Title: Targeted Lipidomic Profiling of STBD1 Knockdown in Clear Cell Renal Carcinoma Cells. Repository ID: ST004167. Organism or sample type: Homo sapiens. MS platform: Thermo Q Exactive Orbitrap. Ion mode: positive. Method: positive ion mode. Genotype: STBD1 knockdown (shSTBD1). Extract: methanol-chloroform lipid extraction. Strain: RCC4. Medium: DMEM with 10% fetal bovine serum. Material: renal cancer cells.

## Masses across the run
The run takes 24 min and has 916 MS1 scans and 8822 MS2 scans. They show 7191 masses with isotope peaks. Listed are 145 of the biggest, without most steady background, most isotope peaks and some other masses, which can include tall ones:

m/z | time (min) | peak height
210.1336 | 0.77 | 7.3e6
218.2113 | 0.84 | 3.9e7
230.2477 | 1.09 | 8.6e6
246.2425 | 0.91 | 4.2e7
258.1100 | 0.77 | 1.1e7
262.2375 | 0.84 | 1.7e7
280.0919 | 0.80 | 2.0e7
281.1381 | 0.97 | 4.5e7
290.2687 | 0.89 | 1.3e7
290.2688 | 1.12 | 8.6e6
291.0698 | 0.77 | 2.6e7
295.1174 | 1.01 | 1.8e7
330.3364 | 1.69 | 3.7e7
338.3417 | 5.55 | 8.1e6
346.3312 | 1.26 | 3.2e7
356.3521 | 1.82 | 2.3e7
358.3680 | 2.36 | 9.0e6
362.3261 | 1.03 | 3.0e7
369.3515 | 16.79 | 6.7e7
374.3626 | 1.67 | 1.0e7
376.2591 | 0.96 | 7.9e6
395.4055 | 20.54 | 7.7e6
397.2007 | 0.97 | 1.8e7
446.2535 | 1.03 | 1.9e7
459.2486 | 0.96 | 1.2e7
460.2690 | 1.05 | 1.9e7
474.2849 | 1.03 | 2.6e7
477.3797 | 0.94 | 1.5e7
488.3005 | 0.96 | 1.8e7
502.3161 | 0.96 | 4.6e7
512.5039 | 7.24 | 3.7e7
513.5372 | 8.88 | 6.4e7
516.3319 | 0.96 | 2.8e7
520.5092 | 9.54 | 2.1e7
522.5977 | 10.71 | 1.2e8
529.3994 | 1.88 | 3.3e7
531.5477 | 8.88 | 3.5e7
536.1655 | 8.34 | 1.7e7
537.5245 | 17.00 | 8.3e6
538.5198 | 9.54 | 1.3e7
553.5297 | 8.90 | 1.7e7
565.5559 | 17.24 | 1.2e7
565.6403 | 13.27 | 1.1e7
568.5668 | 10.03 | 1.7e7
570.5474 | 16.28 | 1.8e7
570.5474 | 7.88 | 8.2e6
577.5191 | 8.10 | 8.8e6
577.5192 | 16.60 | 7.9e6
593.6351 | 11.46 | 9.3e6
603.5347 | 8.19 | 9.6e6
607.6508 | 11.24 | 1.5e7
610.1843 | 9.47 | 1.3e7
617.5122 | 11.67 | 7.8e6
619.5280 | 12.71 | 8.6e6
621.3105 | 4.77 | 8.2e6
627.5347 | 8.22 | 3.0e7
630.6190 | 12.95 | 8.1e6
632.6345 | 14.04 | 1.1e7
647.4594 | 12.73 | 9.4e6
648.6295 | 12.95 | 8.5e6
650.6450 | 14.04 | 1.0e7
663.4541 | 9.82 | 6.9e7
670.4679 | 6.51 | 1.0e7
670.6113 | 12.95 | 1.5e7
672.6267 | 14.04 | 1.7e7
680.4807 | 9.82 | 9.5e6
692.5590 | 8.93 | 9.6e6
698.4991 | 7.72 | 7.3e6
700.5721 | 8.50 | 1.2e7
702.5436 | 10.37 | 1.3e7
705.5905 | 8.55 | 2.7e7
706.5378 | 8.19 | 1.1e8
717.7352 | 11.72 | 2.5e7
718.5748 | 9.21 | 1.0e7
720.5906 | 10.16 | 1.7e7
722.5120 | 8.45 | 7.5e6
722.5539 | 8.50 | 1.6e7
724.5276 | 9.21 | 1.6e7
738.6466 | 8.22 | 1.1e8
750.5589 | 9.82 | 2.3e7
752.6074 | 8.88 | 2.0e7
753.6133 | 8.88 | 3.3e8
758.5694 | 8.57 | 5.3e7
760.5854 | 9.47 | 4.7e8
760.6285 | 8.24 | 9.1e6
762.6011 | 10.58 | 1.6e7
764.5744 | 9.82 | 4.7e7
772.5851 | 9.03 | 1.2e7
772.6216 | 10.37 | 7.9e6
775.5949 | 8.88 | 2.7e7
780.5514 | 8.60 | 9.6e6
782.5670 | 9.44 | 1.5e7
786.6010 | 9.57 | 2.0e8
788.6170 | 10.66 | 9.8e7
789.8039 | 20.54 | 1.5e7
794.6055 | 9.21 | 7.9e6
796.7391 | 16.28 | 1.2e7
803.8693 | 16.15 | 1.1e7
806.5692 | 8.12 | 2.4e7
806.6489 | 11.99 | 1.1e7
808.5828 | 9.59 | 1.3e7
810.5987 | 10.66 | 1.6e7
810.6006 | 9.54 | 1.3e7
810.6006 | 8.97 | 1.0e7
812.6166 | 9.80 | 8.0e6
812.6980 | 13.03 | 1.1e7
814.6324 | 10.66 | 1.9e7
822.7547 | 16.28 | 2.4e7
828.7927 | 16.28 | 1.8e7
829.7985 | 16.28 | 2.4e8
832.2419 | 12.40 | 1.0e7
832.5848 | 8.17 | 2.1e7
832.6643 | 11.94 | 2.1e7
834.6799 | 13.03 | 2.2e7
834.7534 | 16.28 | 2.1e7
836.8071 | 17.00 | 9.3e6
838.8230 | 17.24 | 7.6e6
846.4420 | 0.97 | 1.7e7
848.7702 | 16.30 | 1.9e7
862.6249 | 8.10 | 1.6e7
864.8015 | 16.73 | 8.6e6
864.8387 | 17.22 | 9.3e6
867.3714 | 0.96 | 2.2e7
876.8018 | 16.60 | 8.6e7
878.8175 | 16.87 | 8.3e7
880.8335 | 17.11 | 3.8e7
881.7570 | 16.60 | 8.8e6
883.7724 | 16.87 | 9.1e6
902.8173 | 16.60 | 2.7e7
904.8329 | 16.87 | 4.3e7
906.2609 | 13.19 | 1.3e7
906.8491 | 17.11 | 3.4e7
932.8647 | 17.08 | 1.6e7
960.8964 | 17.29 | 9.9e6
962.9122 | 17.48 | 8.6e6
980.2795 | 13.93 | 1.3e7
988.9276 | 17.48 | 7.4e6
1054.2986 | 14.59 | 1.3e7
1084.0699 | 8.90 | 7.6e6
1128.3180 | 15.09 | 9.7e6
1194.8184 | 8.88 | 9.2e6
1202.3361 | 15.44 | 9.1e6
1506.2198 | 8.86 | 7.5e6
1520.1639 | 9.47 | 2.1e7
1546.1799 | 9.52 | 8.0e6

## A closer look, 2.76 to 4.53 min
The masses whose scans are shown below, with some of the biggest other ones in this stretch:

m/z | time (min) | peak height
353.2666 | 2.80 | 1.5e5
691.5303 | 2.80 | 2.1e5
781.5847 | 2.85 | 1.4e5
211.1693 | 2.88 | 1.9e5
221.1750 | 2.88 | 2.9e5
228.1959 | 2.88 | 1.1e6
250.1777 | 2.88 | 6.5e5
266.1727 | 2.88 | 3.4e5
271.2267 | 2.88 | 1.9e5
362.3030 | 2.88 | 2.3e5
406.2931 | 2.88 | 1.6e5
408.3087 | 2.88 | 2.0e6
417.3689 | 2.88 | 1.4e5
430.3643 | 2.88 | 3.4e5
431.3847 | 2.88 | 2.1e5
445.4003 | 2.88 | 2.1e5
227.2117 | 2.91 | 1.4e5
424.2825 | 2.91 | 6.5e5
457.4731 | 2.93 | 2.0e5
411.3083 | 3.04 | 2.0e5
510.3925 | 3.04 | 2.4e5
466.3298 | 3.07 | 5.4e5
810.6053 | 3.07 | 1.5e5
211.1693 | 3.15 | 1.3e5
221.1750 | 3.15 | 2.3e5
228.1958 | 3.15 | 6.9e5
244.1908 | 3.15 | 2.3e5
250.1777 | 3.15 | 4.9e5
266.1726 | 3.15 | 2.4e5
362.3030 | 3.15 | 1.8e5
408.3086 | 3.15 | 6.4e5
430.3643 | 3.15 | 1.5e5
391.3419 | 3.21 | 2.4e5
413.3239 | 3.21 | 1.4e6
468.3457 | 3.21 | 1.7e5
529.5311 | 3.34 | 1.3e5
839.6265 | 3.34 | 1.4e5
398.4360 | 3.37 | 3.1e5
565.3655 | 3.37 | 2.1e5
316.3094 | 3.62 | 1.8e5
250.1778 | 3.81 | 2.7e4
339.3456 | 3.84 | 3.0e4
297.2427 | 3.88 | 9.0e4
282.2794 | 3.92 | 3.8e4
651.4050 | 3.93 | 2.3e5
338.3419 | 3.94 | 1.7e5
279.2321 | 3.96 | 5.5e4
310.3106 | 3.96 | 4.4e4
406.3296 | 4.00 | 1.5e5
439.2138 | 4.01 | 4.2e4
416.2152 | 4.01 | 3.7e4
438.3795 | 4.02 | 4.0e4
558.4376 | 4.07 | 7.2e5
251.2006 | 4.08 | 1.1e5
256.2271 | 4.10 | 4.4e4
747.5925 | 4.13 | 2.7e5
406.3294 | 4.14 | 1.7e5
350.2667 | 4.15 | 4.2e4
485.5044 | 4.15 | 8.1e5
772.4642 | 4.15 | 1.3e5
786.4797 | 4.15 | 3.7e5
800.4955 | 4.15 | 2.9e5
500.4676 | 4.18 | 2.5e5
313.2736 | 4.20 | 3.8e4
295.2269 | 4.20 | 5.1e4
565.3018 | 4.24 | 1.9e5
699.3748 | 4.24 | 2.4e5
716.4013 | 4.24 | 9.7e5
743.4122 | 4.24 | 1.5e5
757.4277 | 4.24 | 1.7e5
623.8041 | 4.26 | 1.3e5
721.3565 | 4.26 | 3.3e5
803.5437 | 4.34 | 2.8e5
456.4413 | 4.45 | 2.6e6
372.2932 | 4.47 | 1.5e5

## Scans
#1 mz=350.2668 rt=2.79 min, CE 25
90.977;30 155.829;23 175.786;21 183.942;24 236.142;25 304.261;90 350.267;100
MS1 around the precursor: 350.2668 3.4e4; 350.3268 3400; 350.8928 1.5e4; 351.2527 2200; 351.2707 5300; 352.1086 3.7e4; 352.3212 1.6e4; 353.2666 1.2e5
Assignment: Ion formula C19H37NNaO3+; adduct and structure open. This ion alone may not settle the call.

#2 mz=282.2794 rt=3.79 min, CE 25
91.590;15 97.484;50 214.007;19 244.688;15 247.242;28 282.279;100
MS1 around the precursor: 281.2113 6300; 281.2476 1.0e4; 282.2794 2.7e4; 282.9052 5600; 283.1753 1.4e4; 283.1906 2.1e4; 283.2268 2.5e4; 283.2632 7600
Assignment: Best ion formula, uncertain: C18H36NO+. A better scan would help confirm this.

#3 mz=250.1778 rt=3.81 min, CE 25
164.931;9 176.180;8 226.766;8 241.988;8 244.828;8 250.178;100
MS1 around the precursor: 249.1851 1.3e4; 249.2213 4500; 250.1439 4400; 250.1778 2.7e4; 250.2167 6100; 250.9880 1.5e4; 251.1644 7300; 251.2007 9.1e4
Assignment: Ion formula C13H25NNaO2+; adduct and structure open. This ion alone may not settle the call.

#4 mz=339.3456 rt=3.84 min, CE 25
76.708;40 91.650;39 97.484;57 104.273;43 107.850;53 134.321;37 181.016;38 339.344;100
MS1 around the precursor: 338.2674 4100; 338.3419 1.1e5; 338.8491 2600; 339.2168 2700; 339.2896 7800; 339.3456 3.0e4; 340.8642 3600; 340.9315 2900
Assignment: Ion formula C22H44NO+; adduct and structure open. What was isolated is the M+1 isotope of that ion.

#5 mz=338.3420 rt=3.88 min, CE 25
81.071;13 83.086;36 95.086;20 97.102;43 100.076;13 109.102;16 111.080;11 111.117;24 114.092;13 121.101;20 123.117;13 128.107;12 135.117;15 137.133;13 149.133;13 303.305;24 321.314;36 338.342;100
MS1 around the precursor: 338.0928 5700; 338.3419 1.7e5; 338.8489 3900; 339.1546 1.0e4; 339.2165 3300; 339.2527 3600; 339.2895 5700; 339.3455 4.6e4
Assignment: Likely formula C22H43NO ([M+H]+, ion C22H44NO+). Estimated probability 0.94.
Assigned peaks:
  m/z 81.071 C6H9+
  m/z 83.086 C6H11+
  m/z 95.086 C7H11+
  m/z 97.102 C7H13+
  m/z 100.076 C5H10NO+
  m/z 109.102 C8H13+
  m/z 111.080 C7H11O+
  m/z 111.117 C8H15+
  m/z 114.092 C6H12NO+
  m/z 121.101 C9H13+
  m/z 123.117 C9H15+
  m/z 128.107 C7H14NO+
  m/z 135.117 C10H15+
  m/z 137.133 C10H17+
  m/z 149.133 C11H17+
  m/z 303.305 C22H39+ (loss of H2O + NH3)
  m/z 338.342 precursor

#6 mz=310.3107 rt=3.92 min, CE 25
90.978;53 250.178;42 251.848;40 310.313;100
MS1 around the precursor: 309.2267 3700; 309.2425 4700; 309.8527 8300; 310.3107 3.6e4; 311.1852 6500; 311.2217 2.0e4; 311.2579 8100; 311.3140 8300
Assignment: Best ion formula, uncertain: C20H40NO+. Some main peaks are unassigned, so the spectrum may be mixed.

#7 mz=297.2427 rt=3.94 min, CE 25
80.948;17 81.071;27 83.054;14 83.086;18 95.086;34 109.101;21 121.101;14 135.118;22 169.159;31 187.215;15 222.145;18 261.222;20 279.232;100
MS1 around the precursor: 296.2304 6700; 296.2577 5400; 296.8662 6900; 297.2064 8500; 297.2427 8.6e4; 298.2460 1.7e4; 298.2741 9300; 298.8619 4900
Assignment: Ion formula C18H33O3+; adduct and structure open. Estimated probability 1.00.
Assigned peaks:
  m/z 81.071 C6H9+
  m/z 83.086 C6H11+
  m/z 95.086 C7H11+
  m/z 109.101 C8H13+
  m/z 121.101 C9H13+
  m/z 135.118 C10H15+
  m/z 169.159 C11H21O+
  m/z 261.222 C18H29O+ (loss of 2 H2O)

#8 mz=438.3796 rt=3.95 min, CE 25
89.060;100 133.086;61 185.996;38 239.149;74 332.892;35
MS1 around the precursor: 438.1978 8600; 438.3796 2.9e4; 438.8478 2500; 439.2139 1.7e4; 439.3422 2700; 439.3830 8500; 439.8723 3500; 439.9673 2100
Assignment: Likely formula C23H48O6 ([M+NH4]+, ion C23H52NO6+). Estimated probability 0.85. Likely class: Organooxygen compounds. A better scan would help confirm this.
Assigned peaks:
  m/z 239.149 C10H23O6+
Possible structures for C23H48O6 [M+NH4]+ (probability):
  2-[2-[2-[2-(2-tridecoxyethoxy)ethoxy]ethoxy]ethoxy]ethanol, CCCCCCCCCCCCCOCCOCCOCCOCCOCCO 0.12
  CCCCCCCCCCCC(C)OCCOCCOCCOCCOCCO (in silico) 0.04
  other 0.84

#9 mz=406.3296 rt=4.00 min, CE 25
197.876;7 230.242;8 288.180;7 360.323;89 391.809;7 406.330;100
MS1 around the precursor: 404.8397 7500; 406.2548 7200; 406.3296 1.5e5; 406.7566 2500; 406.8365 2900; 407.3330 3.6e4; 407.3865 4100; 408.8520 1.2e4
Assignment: Best ion formula, uncertain: C23H45NNaO3+. A better scan would help confirm this.

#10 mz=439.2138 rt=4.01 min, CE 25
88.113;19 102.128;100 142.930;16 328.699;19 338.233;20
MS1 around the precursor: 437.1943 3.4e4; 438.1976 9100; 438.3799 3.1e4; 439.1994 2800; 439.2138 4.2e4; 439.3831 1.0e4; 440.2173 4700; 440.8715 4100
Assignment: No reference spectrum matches. No formula scored well. Small ions: 102.128 C6H16N+, 88.113 C5H14N+.

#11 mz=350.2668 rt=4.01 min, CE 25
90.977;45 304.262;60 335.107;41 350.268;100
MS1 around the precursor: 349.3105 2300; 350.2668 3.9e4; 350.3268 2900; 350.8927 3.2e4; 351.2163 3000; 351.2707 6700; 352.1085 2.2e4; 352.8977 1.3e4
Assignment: Best ion formula, uncertain: C19H37NNaO3+.

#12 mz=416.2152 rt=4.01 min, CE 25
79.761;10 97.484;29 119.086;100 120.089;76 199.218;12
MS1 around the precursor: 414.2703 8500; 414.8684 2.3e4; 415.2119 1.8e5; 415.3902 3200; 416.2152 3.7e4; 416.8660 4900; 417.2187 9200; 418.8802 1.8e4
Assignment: Best ion formula, uncertain: C24H31O6+. What was isolated is the M+1 isotope of that ion.

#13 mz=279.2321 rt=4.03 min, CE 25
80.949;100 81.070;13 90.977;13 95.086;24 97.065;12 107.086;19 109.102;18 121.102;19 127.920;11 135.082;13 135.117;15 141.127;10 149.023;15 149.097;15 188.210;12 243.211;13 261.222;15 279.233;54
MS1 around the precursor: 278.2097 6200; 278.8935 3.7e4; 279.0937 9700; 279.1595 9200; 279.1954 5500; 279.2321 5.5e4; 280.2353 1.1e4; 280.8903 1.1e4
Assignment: Ion formula C18H31O2+; adduct and structure open. Estimated probability 1.00. The spectrum may be mixed.
Assigned peaks:
  m/z 81.070 C6H9+
  m/z 95.086 C7H11+
  m/z 97.065 C6H9O+
  m/z 107.086 C8H11+
  m/z 109.102 C8H13+
  m/z 121.102 C9H13+
  m/z 135.082 C9H11O+
  m/z 135.117 C10H15+
  m/z 141.127 C9H17O+
  m/z 149.097 C10H13O+
  m/z 261.222 C18H29O+ (loss of H2O)
  m/z 279.233 precursor

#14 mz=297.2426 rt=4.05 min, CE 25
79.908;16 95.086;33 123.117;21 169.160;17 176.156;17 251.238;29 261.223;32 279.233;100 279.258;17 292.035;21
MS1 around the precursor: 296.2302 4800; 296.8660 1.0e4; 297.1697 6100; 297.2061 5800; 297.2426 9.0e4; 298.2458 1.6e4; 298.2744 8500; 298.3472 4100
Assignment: A weak lead: FA 18:2;O, C18H32O3, [M+H]+. Estimated probability 0.53.
Assigned peaks:
  m/z 95.086 C7H11+
  m/z 123.117 C9H15+
  m/z 169.160 C11H21O+
  m/z 176.156 C13H20+•
  m/z 251.238 C17H31O+ (loss of CH2O2)
  m/z 261.223 C18H29O+ (loss of 2 H2O)
  m/z 279.233 C18H31O2+ (loss of H2O)

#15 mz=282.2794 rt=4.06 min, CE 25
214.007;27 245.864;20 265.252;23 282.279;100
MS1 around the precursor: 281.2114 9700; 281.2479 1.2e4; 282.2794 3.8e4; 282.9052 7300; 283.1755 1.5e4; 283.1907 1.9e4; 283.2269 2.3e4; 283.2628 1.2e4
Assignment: Best ion formula, uncertain: C18H36NO+.

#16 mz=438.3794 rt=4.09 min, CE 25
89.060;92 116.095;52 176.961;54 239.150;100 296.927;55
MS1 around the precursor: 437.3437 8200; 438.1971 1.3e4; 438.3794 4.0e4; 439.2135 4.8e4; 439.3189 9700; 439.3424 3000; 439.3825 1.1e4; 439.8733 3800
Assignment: Likely formula C23H48O6 ([M+NH4]+, ion C23H52NO6+). A better scan would help confirm this. Estimated probability 0.86.
Assigned peaks:
  m/z 239.150 C10H23O6+
Possible structures for C23H48O6 [M+NH4]+ (probability):
  2-[2-[2-[2-(2-tridecoxyethoxy)ethoxy]ethoxy]ethoxy]ethanol, CCCCCCCCCCCCCOCCOCCOCCOCCOCCO 0.12
  CCCCCCCCCCCC(C)OCCOCCOCCOCCOCCO (in silico) 0.04
  other 0.84

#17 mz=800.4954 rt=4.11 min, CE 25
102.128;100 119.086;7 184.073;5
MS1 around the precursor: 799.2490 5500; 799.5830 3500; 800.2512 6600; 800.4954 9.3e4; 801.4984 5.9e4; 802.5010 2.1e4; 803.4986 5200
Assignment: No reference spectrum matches. No formula scored well. Small ions: 119.086 C9H11+, 102.128 C6H16N+.

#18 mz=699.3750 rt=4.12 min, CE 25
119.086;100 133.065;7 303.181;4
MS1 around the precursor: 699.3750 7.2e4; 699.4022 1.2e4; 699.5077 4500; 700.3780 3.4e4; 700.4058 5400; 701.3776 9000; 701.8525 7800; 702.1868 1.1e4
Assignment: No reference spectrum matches. Ranked ion formulas (unconfirmed): C40H51N4O7+, score 0.12. Small ions: 119.086 C9H11+.

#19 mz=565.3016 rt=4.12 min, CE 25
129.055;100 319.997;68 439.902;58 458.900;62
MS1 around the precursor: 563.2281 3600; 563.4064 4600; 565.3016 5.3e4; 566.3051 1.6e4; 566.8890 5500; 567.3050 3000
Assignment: Best ion formula, uncertain: C30H45O10+. Some main peaks are unassigned, so the spectrum may be mixed.

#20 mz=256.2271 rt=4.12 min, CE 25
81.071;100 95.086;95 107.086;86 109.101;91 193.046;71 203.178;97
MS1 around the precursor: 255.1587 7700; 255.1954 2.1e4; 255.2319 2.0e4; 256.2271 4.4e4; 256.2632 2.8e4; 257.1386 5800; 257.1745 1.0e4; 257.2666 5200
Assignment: Best ion formula, uncertain: C15H30NO2+. Estimated probability 0.89.
Assigned peaks:
  m/z 81.071 C6H9+
  m/z 95.086 C7H11+
  m/z 107.086 C8H11+
  m/z 109.101 C8H13+

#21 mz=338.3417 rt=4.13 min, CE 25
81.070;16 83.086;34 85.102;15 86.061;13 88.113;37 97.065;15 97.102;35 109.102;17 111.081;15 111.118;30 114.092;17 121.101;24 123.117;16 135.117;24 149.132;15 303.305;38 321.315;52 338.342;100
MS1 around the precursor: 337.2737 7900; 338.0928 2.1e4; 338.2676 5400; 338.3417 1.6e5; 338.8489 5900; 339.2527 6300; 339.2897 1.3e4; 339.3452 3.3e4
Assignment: Ion formula C22H44NO+; adduct and structure open. Estimated probability 1.00. Likely class: Fatty Acyls.
Assigned peaks:
  m/z 81.070 C6H9+
  m/z 83.086 C6H11+
  m/z 85.102 C6H13+
  m/z 86.061 C4H8NO+
  m/z 88.113 C5H14N+
  m/z 97.065 C6H9O+
  m/z 97.102 C7H13+
  m/z 109.102 C8H13+
  m/z 111.081 C7H11O+
  m/z 111.118 C8H15+
  m/z 114.092 C6H12NO+
  m/z 121.101 C9H13+
  m/z 123.117 C9H15+
  m/z 135.117 C10H15+
  m/z 149.132 C11H17+
  m/z 338.342 precursor

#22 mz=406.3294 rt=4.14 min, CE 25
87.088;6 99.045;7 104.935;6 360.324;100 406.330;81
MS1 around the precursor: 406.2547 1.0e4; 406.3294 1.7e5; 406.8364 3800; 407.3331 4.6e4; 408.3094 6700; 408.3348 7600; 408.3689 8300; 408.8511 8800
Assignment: Best ion formula, uncertain: C23H45NNaO3+. A better scan would help confirm this.

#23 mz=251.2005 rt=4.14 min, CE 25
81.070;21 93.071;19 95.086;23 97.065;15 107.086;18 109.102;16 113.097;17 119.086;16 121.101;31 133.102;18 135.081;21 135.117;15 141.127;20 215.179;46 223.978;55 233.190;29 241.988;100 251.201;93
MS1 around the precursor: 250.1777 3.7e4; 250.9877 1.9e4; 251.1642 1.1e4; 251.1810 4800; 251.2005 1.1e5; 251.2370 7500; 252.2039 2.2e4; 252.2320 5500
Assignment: Ion formula C16H27O2+; adduct and structure open. Estimated probability 0.91.
Assigned peaks:
  m/z 81.070 C6H9+
  m/z 93.071 C7H9+
  m/z 95.086 C7H11+
  m/z 97.065 C6H9O+
  m/z 107.086 C8H11+
  m/z 109.102 C8H13+
  m/z 113.097 C7H13O+
  m/z 119.086 C9H11+
  m/z 121.101 C9H13+
  m/z 133.102 C10H13+
  m/z 135.081 C9H11O+
  m/z 135.117 C10H15+
  m/z 233.190 C16H25O+ (loss of H2O)
  m/z 251.201 precursor

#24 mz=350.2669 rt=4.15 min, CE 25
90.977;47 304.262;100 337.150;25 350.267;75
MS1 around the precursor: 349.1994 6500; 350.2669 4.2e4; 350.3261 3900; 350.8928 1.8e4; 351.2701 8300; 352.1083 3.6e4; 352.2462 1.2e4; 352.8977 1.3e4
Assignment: Best ion formula, uncertain: C19H37NNaO3+. Estimated probability 0.68.
Assigned peaks:
  m/z 304.262 C18H35NNaO+ (loss of CH2O2)
  m/z 350.267 precursor
Possible structures for C19H37NO3 [M+Na]+ (probability):
  Val-C14:0, CCCCCCCCCCCCCC(=O)NC(C(=O)O)C(C)C 0.12
  Ala-C16:0, CCCCCCCCCCCCCCCC(=O)NC(C)C(=O)O 0.05
  other 0.83

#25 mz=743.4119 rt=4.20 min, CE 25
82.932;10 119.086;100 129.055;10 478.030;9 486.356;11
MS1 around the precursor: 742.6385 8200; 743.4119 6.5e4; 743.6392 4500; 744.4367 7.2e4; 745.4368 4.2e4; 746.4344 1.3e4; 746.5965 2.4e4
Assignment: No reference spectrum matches. Ranked ion formulas (unconfirmed): C40H59N2O11+, score 0.11. Small ions: 119.086 C9H11+.

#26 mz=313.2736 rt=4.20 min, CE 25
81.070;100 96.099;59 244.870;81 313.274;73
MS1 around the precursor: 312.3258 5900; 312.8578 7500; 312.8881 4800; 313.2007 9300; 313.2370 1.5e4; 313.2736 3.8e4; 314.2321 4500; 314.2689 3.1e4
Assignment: Best ion formula, uncertain: C19H37O3+. A better scan would help confirm this.

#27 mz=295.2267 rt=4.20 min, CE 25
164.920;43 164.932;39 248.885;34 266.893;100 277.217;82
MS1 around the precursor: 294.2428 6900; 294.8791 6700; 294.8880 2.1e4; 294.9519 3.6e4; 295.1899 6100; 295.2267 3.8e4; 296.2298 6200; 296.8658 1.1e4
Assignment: Best ion formula, uncertain: C18H31O3+. Some main peaks are unassigned, so the spectrum may be mixed. The spectrum may be mixed.

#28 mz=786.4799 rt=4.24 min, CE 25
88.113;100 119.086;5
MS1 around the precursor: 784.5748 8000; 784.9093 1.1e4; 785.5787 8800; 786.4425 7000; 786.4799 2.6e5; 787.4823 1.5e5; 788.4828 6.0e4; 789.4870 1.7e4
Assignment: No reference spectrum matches. No formula scored well. Small ions: 119.086 C9H11+, 88.113 C5H14N+.

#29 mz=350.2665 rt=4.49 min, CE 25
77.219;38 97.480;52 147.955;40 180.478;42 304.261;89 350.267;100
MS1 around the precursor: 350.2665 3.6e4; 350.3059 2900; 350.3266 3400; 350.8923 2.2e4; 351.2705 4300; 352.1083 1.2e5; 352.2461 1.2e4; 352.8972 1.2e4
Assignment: Best ion formula, uncertain: C19H37NNaO3+. A better scan would help confirm this.

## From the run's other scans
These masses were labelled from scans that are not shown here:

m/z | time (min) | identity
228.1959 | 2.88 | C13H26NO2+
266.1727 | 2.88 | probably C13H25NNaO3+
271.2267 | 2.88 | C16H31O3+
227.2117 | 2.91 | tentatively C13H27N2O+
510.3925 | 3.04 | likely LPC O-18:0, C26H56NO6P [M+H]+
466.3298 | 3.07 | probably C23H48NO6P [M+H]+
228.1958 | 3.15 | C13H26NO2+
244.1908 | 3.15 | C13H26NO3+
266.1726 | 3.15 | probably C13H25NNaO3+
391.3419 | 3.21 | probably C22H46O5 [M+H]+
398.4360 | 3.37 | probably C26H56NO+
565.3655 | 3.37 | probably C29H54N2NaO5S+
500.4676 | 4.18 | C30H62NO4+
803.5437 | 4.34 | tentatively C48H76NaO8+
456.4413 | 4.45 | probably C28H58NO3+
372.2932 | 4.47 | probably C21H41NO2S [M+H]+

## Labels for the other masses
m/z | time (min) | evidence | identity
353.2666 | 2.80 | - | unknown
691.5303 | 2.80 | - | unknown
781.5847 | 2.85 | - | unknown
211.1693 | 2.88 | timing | probably [M+H-NH3]+ of the molecule that gives 228.1959 (C13H25NO2)
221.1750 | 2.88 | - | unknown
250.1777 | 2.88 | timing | probably [M+Na]+ of the molecule that gives 228.1959 (C13H25NO2)
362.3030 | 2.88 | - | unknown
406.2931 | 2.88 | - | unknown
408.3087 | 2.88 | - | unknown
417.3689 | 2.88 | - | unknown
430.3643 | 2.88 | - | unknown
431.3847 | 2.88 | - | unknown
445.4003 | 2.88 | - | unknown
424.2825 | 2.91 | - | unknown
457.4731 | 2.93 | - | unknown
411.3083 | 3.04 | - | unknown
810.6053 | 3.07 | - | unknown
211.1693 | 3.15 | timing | probably [M+H-NH3]+ of the molecule that gives 228.1958 (C13H25NO2)
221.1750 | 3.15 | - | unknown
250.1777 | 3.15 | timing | probably [M+Na]+ of the molecule that gives 228.1958 (C13H25NO2)
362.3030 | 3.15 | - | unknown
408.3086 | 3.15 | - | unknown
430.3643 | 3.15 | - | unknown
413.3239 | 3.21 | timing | probably [M+Na]+ of the molecule that gives 391.3419 (C22H46O5)
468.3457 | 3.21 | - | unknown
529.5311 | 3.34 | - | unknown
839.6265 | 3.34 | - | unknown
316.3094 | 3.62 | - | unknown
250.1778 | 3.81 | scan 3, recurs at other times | probably C13H25NNaO2+ (perhaps background, or a peak's tail)
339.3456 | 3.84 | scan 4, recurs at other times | perhaps an isotope peak of C22H44NO+ (perhaps background, or a peak's tail)
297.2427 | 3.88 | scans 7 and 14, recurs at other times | tentatively FA 18:2;O, C18H32O3 [M+H]+ (perhaps background, or a peak's tail)
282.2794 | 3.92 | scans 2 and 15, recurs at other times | tentatively C18H36NO+ (perhaps background, or a peak's tail)
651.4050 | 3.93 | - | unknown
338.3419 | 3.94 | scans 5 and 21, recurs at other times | probably C22H43NO [M+H]+ (perhaps background, or a peak's tail)
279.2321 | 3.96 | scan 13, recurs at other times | C18H31O2+ (the spectrum may be mixed) (perhaps background, or a peak's tail)
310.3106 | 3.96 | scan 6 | tentatively C20H40NO+ (the spectrum may be mixed)
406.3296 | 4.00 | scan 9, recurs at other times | tentatively C23H45NNaO3+ (perhaps background, or a peak's tail)
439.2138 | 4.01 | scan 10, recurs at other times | unknown (perhaps background, or a peak's tail)
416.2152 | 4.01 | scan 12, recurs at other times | perhaps an isotope peak of C24H31O6+ (perhaps background, or a peak's tail)
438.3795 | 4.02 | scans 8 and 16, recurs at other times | probably C23H48O6 [M+NH4]+ (perhaps background, or a peak's tail)
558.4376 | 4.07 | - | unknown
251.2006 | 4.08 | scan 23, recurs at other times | C16H27O2+ (perhaps background, or a peak's tail)
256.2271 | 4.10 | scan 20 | tentatively C15H30NO2+
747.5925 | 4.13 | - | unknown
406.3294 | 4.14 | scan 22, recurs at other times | tentatively C23H45NNaO3+ (perhaps background, or a peak's tail)
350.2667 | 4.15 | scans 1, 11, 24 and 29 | probably C19H37NNaO3+
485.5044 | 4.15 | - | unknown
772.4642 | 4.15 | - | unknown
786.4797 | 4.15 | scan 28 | unknown
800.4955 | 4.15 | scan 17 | unknown
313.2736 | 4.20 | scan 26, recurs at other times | tentatively C19H37O3+ (perhaps background, or a peak's tail)
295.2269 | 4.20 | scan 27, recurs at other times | tentatively C18H31O3+ (the spectrum may be mixed) (perhaps background, or a peak's tail)
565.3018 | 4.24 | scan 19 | tentatively C30H45O10+ (the spectrum may be mixed)
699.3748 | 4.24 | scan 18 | unknown
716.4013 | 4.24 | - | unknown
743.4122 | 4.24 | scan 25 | unknown
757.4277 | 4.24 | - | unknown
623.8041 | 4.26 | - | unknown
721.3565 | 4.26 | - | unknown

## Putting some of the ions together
- At 2.88 min, 3 masses probably come from one molecule, C13H25NO2: 228.1959 [M+H]+, 250.1777 [M+Na]+ and 211.1693 [M+H-NH3]+.
- At 3.15 min, 3 masses probably come from one molecule, C13H25NO2: 228.1958 [M+H]+, 250.1777 [M+Na]+ and 211.1693 [M+H-NH3]+.
- At 3.21 min, 2 masses probably come from one molecule, C22H46O5: 391.3419 [M+H]+ and 413.3239 [M+Na]+.